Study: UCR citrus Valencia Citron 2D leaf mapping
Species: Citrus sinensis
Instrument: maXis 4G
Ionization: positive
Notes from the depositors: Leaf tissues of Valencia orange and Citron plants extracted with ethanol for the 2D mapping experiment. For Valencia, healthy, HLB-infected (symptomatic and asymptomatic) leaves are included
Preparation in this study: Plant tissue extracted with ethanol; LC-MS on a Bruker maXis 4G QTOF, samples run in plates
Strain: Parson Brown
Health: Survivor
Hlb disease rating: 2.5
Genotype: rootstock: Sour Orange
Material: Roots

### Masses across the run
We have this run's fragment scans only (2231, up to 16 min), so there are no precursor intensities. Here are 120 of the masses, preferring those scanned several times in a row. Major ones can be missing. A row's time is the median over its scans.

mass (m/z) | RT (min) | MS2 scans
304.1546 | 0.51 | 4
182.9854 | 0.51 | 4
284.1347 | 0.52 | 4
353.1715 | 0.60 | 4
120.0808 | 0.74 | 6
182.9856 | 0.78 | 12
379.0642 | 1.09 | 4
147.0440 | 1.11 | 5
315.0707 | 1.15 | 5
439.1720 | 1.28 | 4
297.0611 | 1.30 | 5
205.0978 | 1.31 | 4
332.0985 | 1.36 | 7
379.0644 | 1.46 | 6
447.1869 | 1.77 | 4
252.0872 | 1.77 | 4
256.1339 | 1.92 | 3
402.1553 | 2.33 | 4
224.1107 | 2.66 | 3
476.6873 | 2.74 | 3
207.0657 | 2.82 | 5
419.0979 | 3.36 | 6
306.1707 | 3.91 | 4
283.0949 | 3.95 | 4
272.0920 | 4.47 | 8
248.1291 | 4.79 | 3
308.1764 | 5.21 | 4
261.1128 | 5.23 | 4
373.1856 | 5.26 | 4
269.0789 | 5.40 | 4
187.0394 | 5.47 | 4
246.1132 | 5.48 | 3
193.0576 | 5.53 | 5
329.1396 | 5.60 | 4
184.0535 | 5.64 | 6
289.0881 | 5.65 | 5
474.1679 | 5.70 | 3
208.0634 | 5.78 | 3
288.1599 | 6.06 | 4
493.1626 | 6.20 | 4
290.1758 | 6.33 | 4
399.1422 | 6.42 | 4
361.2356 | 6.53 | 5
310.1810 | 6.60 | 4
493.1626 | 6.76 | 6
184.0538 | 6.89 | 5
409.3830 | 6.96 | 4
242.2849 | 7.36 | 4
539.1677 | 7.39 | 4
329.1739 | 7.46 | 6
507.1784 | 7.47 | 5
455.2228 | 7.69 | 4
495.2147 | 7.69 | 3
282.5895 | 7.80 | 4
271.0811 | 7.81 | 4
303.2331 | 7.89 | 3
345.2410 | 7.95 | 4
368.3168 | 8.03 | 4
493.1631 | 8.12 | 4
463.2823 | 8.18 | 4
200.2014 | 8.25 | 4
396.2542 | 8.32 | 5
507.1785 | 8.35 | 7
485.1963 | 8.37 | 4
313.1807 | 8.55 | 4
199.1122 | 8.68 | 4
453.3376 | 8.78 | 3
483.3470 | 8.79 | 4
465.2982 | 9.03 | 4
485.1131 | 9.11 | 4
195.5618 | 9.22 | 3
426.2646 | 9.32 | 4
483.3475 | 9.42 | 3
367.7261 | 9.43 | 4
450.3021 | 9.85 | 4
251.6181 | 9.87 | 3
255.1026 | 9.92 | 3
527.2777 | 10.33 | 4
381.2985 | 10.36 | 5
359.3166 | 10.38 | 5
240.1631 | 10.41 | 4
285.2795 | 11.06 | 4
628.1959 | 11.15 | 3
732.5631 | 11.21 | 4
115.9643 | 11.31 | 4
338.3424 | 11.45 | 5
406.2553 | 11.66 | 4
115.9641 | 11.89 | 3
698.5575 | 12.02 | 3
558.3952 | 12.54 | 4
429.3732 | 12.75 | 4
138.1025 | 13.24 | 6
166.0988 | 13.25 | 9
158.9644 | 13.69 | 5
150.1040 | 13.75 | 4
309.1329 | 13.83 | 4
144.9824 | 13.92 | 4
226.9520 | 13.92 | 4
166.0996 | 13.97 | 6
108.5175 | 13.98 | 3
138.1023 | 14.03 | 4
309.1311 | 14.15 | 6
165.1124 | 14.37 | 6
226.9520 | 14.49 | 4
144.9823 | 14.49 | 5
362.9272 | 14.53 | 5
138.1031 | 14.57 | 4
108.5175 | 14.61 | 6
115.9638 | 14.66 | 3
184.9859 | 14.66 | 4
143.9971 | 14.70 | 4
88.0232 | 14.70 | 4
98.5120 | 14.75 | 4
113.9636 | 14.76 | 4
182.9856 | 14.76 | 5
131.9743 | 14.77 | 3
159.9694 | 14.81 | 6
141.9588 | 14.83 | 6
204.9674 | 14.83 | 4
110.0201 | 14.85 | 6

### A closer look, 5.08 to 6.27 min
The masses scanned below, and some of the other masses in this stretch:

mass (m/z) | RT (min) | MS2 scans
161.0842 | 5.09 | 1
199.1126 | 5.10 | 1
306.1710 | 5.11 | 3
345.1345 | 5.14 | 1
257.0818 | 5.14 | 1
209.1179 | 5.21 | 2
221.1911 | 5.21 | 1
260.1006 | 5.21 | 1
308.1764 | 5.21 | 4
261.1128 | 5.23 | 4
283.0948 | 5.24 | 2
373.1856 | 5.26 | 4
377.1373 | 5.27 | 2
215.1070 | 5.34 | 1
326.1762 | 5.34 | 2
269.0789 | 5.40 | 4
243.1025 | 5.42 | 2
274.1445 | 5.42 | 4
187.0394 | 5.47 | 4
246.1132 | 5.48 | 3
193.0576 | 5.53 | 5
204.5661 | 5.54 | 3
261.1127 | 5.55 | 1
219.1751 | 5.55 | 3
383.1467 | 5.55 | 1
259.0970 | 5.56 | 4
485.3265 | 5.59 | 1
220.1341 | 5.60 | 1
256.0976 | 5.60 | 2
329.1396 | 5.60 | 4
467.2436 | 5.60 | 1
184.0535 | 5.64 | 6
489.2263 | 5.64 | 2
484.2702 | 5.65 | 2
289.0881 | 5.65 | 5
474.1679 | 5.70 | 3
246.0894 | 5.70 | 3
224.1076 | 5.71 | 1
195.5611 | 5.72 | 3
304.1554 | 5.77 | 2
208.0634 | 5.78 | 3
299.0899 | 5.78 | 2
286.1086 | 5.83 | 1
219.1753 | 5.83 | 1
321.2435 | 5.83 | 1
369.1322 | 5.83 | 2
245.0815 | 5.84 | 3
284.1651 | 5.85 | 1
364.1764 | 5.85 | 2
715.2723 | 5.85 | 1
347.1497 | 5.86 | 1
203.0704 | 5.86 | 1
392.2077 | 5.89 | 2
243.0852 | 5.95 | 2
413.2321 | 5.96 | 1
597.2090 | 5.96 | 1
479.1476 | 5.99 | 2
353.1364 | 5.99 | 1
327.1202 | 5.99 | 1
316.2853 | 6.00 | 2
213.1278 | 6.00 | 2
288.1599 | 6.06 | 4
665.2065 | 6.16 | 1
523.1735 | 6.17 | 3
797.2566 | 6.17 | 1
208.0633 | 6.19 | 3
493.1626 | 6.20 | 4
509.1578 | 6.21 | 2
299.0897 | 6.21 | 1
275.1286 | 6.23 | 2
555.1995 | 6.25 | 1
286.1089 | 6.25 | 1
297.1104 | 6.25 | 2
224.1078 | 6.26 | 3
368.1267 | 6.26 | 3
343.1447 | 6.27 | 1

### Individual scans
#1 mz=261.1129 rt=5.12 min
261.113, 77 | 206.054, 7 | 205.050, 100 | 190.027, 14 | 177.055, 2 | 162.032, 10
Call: Composition C15H17O4+; not identified further. Class: Coumarins and derivatives.
Peak assignments:
  m/z 261.113 precursor
  m/z 205.050 C11H9O4+ (loss of C4H8)

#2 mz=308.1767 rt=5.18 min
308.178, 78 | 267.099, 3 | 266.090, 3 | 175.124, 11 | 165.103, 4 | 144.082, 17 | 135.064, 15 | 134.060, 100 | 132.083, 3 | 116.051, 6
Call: Likely Evodiamide, CNc1ccccc1C(=O)N(C)CCc1c[nH]c2ccccc12 (C19H21N3O, [M+H]+).
Peak assignments:
  m/z 308.178 precursor
  m/z 175.124 C11H15N2+ (piece *N(C)CCc1c[nH]c2ccccc12)
  m/z 144.082 C10H10N+ (piece *CCc1c[nH]c2ccccc12)
  m/z 134.060 C8H8NO+ (piece *C(=O)c1ccccc1NC)
  m/z 116.051 C8H6N+ (piece *c1c[nH]c2ccccc12)
Possible structures for C19H21N3O [M+H]+ (probability):
  Evodiamide, CNc1ccccc1C(=O)N(C)CCc1c[nH]c2ccccc12, p=72%
  something else, p=28%

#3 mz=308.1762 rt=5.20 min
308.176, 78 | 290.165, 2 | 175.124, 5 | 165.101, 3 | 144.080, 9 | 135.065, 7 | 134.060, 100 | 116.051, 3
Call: Likely Evodiamide, CNc1ccccc1C(=O)N(C)CCc1c[nH]c2ccccc12 (C19H21N3O, [M+H]+).
Peak assignments:
  m/z 308.176 precursor
  m/z 175.124 C11H15N2+ (piece *N(C)CCc1c[nH]c2ccccc12)
  m/z 144.080 C10H10N+ (piece *CCc1c[nH]c2ccccc12)
  m/z 134.060 C8H8NO+ (piece *C(=O)c1ccccc1NC)
Possible structures for C19H21N3O [M+H]+ (probability):
  Evodiamide, CNc1ccccc1C(=O)N(C)CCc1c[nH]c2ccccc12, p=74%
  something else, p=26%

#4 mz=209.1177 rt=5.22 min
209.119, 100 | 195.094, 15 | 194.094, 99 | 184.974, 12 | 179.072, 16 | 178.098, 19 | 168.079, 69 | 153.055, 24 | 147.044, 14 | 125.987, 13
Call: Composition C12H17O3+; not identified further. A better scan would help confirm this.
Peak assignments:
  m/z 209.119 precursor
  m/z 179.072 C10H11O3+ (loss of C2H6)
  m/z 153.055 C8H9O3+ (loss of C4H8)
  m/z 147.044 C9H7O2+
Possible structures for C12H16O3 [M+H]+ (probability):
  Elemicin, C=CCc1cc(OC)c(OC)c(OC)c1, p=20%
  gamma-Asarone, C=CCc1cc(OC)c(OC)cc1OC, p=13%
  alpha-Asarone, CC=Cc1cc(OC)c(OC)cc1OC, p=7%
  1,3,5-trimethoxy-2-prop-2-enylbenzene, C=CCc1c(OC)cc(OC)cc1OC, p=5%
  2,4-dimethoxy-3-methyl-6-prop-2-enylphenol, C=CCc1cc(OC)c(C)c(OC)c1O, p=3%
  something else, p=52%

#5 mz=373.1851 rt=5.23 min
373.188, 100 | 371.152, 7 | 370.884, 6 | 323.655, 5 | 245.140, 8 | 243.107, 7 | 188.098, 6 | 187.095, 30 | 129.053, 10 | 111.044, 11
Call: Composition C18H29O8+; not identified further. A better scan would help confirm this.
Peak assignments:
  m/z 373.188 precursor
  m/z 245.140 C12H21O5+
  m/z 243.107 C8H19O8+
  m/z 187.095 C9H15O4+
  m/z 111.044 C6H7O2+

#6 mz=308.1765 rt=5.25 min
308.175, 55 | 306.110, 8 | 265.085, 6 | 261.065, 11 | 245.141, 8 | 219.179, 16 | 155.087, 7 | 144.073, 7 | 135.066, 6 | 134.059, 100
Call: C19H22N3O+; most likely C19H21N3O as [M+H]+. No structure assigned. A better scan would help confirm this.
Peak assignments:
  m/z 308.175 precursor
  m/z 155.087 C12H11+
  m/z 134.059 C8H8NO+
Possible structures for C19H21N3O [M+H]+ (probability):
  Evodiamide, CNc1ccccc1C(=O)N(C)CCc1c[nH]c2ccccc12, p=10%
  something else, p=90%

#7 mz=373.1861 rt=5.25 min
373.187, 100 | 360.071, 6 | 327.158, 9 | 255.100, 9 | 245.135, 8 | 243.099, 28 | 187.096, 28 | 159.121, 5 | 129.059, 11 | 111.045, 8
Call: Composition C18H29O8+; not identified further. A better scan would help confirm this.

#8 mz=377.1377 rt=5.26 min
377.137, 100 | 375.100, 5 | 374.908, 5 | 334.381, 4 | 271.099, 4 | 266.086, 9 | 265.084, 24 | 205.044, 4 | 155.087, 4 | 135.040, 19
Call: Tentative composition C21H22NaO5+. A better scan would help confirm this.

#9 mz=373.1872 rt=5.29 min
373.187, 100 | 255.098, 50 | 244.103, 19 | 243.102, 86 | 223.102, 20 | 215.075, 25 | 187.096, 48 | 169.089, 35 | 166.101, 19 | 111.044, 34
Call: Composition C18H29O8+; not identified further. A better scan would help confirm this. Some main peaks are unassigned, so the spectrum may be mixed.

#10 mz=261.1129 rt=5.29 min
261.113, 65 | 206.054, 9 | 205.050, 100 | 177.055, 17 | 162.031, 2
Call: C15H17O4+; most likely C15H16O4 as [M+H]+. No structure assigned.
Peak assignments:
  m/z 261.113 precursor
  m/z 205.050 C11H9O4+ (loss of C4H8)
  m/z 177.055 C10H9O3+ (loss of C5H8O)

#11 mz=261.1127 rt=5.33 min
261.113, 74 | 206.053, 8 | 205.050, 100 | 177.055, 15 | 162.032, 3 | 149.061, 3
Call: C15H17O4+; most likely C15H16O4 as [M+H]+. No structure assigned. Class: Coumarins and derivatives.
Peak assignments:
  m/z 261.113 precursor
  m/z 205.050 C11H9O4+ (loss of C4H8)
  m/z 177.055 C10H9O3+ (loss of C5H8O)

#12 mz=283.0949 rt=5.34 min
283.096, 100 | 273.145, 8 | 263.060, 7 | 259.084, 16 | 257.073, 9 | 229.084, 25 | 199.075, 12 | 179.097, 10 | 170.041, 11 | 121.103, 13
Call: Appears at about the same time as scan 10, and the two masses fit one molecule, C15H16O4, as [M+H]+ there and [M+Na]+ here. So this ion is probably C15H16NaO4+.

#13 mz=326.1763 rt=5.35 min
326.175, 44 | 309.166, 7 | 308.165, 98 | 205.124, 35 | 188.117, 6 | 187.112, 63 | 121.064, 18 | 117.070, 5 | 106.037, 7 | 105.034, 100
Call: C20H24NO3+; most likely C20H23NO3 as [M+H]+. No structure assigned.
Peak assignments:
  m/z 326.175 precursor
  m/z 308.165 C20H22NO2+ (loss of H2O)
  m/z 205.124 C13H17O2+
  m/z 187.112 C13H15O+
  m/z 121.064 C8H9O+
  m/z 117.070 C9H9+
  m/z 105.034 C7H5O+

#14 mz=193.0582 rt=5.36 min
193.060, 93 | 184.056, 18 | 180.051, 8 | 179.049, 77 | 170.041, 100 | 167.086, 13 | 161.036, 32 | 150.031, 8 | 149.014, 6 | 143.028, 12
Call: Likely calcium adduct ion: CaC6H17O2S+.

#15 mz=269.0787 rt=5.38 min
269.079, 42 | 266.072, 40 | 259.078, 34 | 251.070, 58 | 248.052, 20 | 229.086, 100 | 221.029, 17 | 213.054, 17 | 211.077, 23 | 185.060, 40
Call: Tentative composition C14H14NaO4+. A better scan would help confirm this.
Peak assignments:
  m/z 269.079 precursor
  m/z 251.070 C14H12NaO3+ (loss of H2O)
  m/z 211.077 C14H11O2+
  m/z 185.060 C12H9O2+ (loss of C2H5NaO2)

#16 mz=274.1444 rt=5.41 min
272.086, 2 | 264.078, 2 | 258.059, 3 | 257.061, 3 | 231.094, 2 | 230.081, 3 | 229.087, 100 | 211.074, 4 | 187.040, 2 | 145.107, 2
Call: Composition C16H20NO3+; not identified further.
Peak assignments:
  m/z 229.087 C14H13O3+ (loss of C2H7N)

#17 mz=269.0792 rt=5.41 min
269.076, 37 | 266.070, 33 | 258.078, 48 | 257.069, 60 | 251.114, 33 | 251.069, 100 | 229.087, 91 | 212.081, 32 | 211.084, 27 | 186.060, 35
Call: Composition C14H14NaO4+; not identified further. A better scan would help confirm this. Some main peaks are unassigned, so the spectrum may be mixed.

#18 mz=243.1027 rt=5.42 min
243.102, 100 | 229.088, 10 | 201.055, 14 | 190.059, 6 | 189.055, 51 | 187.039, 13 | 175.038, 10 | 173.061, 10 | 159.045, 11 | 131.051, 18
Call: Composition C15H15O3+; not identified further. Class: Coumarins and derivatives.
Peak assignments:
  m/z 243.102 precursor
  m/z 229.088 C14H13O3+ (loss of CH2)
  m/z 201.055 C12H9O3+ (loss of C3H6)
  m/z 189.055 C11H9O3+ (loss of C4H6)
  m/z 187.039 C11H7O3+ (loss of C4H8)
  m/z 175.038 C10H7O3+ (loss of C5H8)
  m/z 173.061 C11H9O2+ (loss of C4H6O)
  m/z 159.045 C10H7O2+ (loss of C5H8O)
  m/z 131.051 C9H7O+

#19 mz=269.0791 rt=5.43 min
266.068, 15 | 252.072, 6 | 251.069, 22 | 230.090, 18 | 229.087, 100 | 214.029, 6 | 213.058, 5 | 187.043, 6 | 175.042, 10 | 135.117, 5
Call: Tentative composition C14H14NaO4+. A better scan would help confirm this.
Peak assignments:
  m/z 251.069 C14H12NaO3+ (loss of H2O)
  m/z 229.087 C14H13O3+ (loss of HNaO)

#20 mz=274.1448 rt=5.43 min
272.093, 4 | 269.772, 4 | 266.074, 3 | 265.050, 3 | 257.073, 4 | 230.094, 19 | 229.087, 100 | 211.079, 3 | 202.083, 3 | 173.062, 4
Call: Composition C16H20NO3+; not identified further. A better scan would help confirm this.
Peak assignments:
  m/z 229.087 C14H13O3+ (loss of C2H7N)

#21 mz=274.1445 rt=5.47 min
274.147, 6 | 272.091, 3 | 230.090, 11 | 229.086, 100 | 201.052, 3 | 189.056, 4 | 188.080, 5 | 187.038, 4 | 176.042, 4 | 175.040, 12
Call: Composition C16H20NO3+; not identified further.
Peak assignments:
  m/z 274.147 precursor
  m/z 229.086 C14H13O3+ (loss of C2H7N)
  m/z 189.056 C11H9O3+ (loss of C5H11N)
  m/z 187.038 C11H7O3+ (loss of C5H13N)
  m/z 175.040 C10H7O3+ (loss of C6H13N)

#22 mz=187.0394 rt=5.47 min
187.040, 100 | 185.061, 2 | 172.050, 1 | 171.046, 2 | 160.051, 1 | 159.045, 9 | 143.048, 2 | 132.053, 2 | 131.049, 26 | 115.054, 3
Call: Composition C11H7O3+; not identified further. Class: Coumarins and derivatives.
Peak assignments:
  m/z 187.040 precursor
  m/z 159.045 C10H7O2+ (loss of CO)
  m/z 143.048 C10H7O+ (loss of CO2)
  m/z 131.049 C9H7O+ (loss of C2O2)
  m/z 115.054 C9H7+ (loss of C2O3)

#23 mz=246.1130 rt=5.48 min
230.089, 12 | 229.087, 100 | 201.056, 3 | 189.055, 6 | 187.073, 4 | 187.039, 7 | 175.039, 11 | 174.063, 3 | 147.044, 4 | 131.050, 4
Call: Composition C14H16NO3+; not identified further. Class: Coumarins and derivatives.
Peak assignments:
  m/z 229.087 C14H13O3+ (loss of NH3)
  m/z 189.055 C11H9O3+ (loss of C3H7N)
  m/z 187.039 C11H7O3+ (loss of C3H9N)
  m/z 175.039 C10H7O3+ (loss of C4H9N)
  m/z 147.044 C9H7O2+ (loss of C5H9NO)
Possible structures (probability):
  Seselin, CC1(C)C=Cc2c(ccc3ccc(=O)oc23)O1 as [M+NH4]+, p=10%
  3-amino-2,2-dimethyl-3,4-dihydropyrano[3,2-g]chromen-8-one, CC1(C)Oc2cc3oc(=O)ccc3cc2CC1N as [M+H]+, p=8%
  2,2-dimethylpyrano[3,2-h]chromen-9-one, CC1(C)C=Cc2ccc3ccc(=O)oc3c2O1 as [M+NH4]+, p=4%
  angenomalin, C=C(C)C1Cc2c(ccc3ccc(=O)oc23)O1 as [M+NH4]+, p=3%
  something else, p=75%

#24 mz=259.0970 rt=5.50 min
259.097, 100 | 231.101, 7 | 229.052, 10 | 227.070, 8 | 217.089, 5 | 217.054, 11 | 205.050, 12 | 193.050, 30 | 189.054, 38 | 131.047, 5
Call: Composition C15H15O4+; not identified further.
Peak assignments:
  m/z 259.097 precursor
  m/z 231.101 C14H15O3+ (loss of CO)
  m/z 229.052 C13H9O4+ (loss of C2H6)
  m/z 227.070 C14H11O3+ (loss of CH4O)
  m/z 217.089 C13H13O3+ (loss of C2H2O)
  m/z 205.050 C11H9O4+ (loss of C4H6)
  m/z 193.050 C10H9O4+ (loss of C5H6)
  m/z 189.054 C11H9O3+ (loss of C4H6O)

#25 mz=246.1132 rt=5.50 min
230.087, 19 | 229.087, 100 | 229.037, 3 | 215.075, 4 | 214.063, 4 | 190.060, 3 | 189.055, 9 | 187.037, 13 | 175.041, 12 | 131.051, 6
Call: Composition C14H16NO3+; not identified further.
Peak assignments:
  m/z 229.087 C14H13O3+ (loss of NH3)
  m/z 189.055 C11H9O3+ (loss of C3H7N)
  m/z 175.041 C10H7O3+ (loss of C4H9N)
  m/z 131.051 C9H7O+
Possible structures (probability):
  Seselin, CC1(C)C=Cc2c(ccc3ccc(=O)oc23)O1 as [M+NH4]+, p=10%
  3-amino-2,2-dimethyl-3,4-dihydropyrano[3,2-g]chromen-8-one, CC1(C)Oc2cc3oc(=O)ccc3cc2CC1N as [M+H]+, p=8%
  2,2-dimethylpyrano[3,2-h]chromen-9-one, CC1(C)C=Cc2ccc3ccc(=O)oc3c2O1 as [M+NH4]+, p=4%
  angenomalin, C=C(C)C1Cc2c(ccc3ccc(=O)oc23)O1 as [M+NH4]+, p=3%
  something else, p=75%

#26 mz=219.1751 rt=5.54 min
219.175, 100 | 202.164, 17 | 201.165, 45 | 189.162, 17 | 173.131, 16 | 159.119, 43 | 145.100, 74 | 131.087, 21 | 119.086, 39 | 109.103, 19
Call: Composition C15H23O+; not identified further.
Peak assignments:
  m/z 219.175 precursor
  m/z 201.165 C15H21+ (loss of H2O)
  m/z 159.119 C12H15+ (loss of C3H8O)
  m/z 145.100 C11H13+ (loss of C4H10O)
  m/z 131.087 C10H11+ (loss of C5H12O)
  m/z 119.086 C9H11+

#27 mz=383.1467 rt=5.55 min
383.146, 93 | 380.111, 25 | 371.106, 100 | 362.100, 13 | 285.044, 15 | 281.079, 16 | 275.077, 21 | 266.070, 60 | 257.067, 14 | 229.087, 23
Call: Tentative composition C22H23O6+. A better scan would help confirm this. Some main peaks are unassigned, so the spectrum may be mixed.

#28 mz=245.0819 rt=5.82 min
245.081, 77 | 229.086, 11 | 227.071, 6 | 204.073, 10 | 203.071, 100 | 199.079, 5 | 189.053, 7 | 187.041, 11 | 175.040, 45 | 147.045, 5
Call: Composition C14H13O4+; not identified further. Class: Coumarins and derivatives. Possibly formed in the source.
Peak assignments:
  m/z 245.081 precursor
  m/z 227.071 C14H11O3+ (loss of H2O)
  m/z 203.071 C12H11O3+ (loss of C2H2O)
  m/z 187.041 C11H7O3+ (loss of C3H6O)
  m/z 175.040 C10H7O3+ (loss of C4H6O)
  m/z 147.045 C9H7O2+ (loss of C5H6O2)

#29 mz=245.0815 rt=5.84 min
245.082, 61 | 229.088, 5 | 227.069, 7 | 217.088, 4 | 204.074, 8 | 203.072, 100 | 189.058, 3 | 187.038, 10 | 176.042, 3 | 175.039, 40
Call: Composition C14H13O4+; not identified further. Possibly formed in the source.
Peak assignments:
  m/z 245.082 precursor
  m/z 227.069 C14H11O3+ (loss of H2O)
  m/z 203.072 C12H11O3+ (loss of C2H2O)
  m/z 187.038 C11H7O3+ (loss of C3H6O)
  m/z 175.039 C10H7O3+ (loss of C4H6O)

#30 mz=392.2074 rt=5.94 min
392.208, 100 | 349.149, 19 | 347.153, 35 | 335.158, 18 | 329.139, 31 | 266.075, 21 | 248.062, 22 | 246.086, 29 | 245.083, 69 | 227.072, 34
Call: Tentative composition C21H30NO6+. A better scan would help confirm this.

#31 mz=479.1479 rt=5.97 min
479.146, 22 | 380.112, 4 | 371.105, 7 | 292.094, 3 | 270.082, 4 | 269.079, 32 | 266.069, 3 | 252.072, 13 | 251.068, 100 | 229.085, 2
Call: Composition C28H24NaO6+; not identified further. Class: Coumarins and derivatives.
Peak assignments:
  m/z 479.146 precursor
  m/z 269.079 C14H14NaO4+
  m/z 251.068 C14H12NaO3+

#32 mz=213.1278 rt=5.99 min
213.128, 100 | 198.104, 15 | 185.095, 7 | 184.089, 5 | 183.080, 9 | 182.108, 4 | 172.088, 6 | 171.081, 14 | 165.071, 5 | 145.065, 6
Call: Composition C15H17O+; not identified further.
Peak assignments:
  m/z 213.128 precursor
  m/z 185.095 C13H13O+ (loss of C2H4)
  m/z 183.080 C13H11O+ (loss of C2H6)
  m/z 171.081 C12H11O+ (loss of C3H6)
  m/z 165.071 C13H9+
  m/z 145.065 C10H9O+ (loss of C5H8)

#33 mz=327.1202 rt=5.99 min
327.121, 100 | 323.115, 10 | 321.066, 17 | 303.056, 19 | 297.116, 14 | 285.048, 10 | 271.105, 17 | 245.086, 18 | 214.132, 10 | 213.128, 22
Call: Tentative composition C17H20NaO5+. A better scan would help confirm this.

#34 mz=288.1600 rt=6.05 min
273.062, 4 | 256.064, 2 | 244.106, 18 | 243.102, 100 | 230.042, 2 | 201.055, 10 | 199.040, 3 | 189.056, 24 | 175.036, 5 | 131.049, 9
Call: Composition C17H22NO3+; not identified further. Class: Coumarins and derivatives.
Peak assignments:
  m/z 243.102 C15H15O3+ (loss of C2H7N)
  m/z 201.055 C12H9O3+ (loss of C5H13N)
  m/z 189.056 C11H9O3+ (loss of C6H13N)
  m/z 131.049 C9H7O+

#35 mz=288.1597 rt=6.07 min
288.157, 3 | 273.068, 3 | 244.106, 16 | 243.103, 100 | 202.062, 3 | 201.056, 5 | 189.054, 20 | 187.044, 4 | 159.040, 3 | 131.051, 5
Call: Composition C17H22NO3+; not identified further. Class: Coumarins and derivatives.
Peak assignments:
  m/z 243.103 C15H15O3+ (loss of C2H7N)
  m/z 201.056 C12H9O3+ (loss of C5H13N)
  m/z 189.054 C11H9O3+ (loss of C6H13N)
  m/z 131.051 C9H7O+

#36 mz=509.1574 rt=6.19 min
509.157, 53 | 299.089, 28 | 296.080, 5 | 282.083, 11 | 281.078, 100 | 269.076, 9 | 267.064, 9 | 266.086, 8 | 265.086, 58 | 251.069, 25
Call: C29H26NaO7+; most likely C29H26O7 as [M+Na]+. No structure assigned.
Peak assignments:
  m/z 509.157 precursor
  m/z 299.089 C15H16NaO5+
  m/z 281.078 C15H14NaO4+
  m/z 251.069 C14H12NaO3+

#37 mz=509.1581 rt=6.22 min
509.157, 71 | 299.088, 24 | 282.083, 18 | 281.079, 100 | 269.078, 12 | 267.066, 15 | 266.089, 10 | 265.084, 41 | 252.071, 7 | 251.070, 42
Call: C29H26NaO7+; most likely C29H26O7 as [M+Na]+. No structure assigned. Class: Coumarins and derivatives.
Peak assignments:
  m/z 509.157 precursor
  m/z 299.088 C15H16NaO5+
  m/z 281.079 C15H14NaO4+
  m/z 269.078 C14H14NaO4+

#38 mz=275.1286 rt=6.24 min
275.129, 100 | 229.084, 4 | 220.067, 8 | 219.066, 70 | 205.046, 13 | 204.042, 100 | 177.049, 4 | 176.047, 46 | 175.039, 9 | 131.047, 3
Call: Level 3: C16H18O4 | [M+H]+ | O-Methylcedrelopsin or isomer | COc1cc2ccc(=O)oc2c(CC=C(C)C)c1OC. Compound class: Phenylpropanoids and polyketides > Coumarins and derivatives.
Peak assignments:
  m/z 275.129 precursor
  m/z 219.066 C12H11O4+ (loss of C4H8)

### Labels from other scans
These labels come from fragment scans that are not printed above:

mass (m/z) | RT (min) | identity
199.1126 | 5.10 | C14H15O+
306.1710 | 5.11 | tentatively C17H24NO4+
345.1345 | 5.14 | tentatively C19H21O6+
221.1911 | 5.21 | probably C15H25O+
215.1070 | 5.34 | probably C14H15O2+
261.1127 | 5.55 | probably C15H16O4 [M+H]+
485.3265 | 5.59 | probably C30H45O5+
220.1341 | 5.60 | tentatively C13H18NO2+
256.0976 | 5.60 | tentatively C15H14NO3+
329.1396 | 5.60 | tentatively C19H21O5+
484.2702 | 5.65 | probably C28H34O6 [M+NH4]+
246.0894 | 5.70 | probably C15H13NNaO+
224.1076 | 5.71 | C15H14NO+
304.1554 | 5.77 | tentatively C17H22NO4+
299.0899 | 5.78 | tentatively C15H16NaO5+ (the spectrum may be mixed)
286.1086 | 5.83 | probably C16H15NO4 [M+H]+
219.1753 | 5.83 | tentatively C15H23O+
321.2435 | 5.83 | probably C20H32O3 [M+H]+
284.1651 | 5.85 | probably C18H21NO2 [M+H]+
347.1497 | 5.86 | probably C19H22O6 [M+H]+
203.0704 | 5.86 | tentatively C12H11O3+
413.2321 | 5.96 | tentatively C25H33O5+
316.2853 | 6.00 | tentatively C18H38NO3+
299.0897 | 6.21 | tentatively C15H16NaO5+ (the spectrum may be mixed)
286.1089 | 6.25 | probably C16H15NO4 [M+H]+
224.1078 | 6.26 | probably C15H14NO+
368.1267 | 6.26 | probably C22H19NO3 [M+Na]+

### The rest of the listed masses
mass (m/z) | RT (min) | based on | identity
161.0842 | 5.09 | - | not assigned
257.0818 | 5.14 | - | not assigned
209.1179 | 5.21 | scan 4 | probably C12H17O3+
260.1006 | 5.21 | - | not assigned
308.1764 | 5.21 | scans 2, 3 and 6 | likely Evodiamide, C19H21N3O [M+H]+
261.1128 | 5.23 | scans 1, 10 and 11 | probably C15H16O4 [M+H]+
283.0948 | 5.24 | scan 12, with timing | probably [M+Na]+ of the molecule that gives 261.1128 (C15H16O4)
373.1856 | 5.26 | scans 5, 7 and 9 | probably C18H29O8+
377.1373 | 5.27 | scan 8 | tentatively C21H22NaO5+
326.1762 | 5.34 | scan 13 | probably C20H23NO3 [M+H]+
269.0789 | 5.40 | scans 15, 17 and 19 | tentatively C14H14NaO4+
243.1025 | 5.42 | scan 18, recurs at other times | C15H15O3+ (perhaps background, or a peak's tail)
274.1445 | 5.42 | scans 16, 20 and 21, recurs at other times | C16H20NO3+ (perhaps background, or a peak's tail)
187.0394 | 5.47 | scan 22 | C11H7O3+
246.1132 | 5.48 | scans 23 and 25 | C14H16NO3+
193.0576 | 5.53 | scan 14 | probably a calcium adduct ion
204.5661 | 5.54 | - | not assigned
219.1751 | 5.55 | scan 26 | C15H23O+
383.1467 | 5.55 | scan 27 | tentatively C22H23O6+ (the spectrum may be mixed)
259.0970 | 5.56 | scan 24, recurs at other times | C15H15O4+ (perhaps background, or a peak's tail)
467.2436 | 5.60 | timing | probably [M+H]+ of the molecule that gives 484.2702 (C28H34O6)
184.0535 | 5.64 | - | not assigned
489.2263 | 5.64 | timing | probably [M+Na]+ of the molecule that gives 484.2702 (C28H34O6)
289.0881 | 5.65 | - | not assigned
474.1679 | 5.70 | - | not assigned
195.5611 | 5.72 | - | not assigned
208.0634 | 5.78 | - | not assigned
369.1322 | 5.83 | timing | probably [M+Na]+ of the molecule that gives 347.1497 (C19H22O6)
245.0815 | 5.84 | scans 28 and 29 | C14H13O4+
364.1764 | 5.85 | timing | probably [M+NH4]+ of the molecule that gives 347.1497 (C19H22O6)
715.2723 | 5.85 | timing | probably [2M+Na]+ of the molecule that gives 347.1497 (C19H22O6)
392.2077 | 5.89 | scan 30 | tentatively C21H30NO6+
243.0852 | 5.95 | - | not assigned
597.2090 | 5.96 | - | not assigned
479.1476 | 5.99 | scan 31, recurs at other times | C28H24NaO6+ (perhaps background, or a peak's tail)
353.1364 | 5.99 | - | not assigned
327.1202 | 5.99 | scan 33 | tentatively C17H20NaO5+
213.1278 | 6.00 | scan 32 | C15H17O+
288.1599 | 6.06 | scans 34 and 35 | C17H22NO3+
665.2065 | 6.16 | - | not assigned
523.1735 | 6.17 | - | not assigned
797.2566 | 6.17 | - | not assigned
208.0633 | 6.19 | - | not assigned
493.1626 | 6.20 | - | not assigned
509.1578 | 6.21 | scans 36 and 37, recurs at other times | probably C29H26O7 [M+Na]+ (perhaps background, or a peak's tail)
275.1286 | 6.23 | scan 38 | tentatively O-Methylcedrelopsin or an isomer, C16H18O4 [M+H]+
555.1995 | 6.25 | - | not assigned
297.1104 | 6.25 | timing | probably [M+Na]+ of the molecule that gives 275.1286 (tentatively O-Methylcedrelopsin or an isomer)
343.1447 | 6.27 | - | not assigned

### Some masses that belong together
- At 5.23 min, 2 masses probably come from one molecule, C15H16O4: 261.1128 [M+H]+ and 283.0948 [M+Na]+.
- At 5.65 min, 3 masses probably come from one molecule, C28H34O6: 484.2702 [M+NH4]+, 467.2436 [M+H]+ and 489.2263 [M+Na]+.
- At 5.86 min, 4 masses probably come from one molecule, C19H22O6: 347.1497 [M+H]+, 369.1322 [M+Na]+, 364.1764 [M+NH4]+ and 715.2723 [2M+Na]+.
- At 6.23 min, 2 masses probably come from one molecule, tentatively O-Methylcedrelopsin or an isomer (C16H18O4): 275.1286 [M+H]+ and 297.1104 [M+Na]+.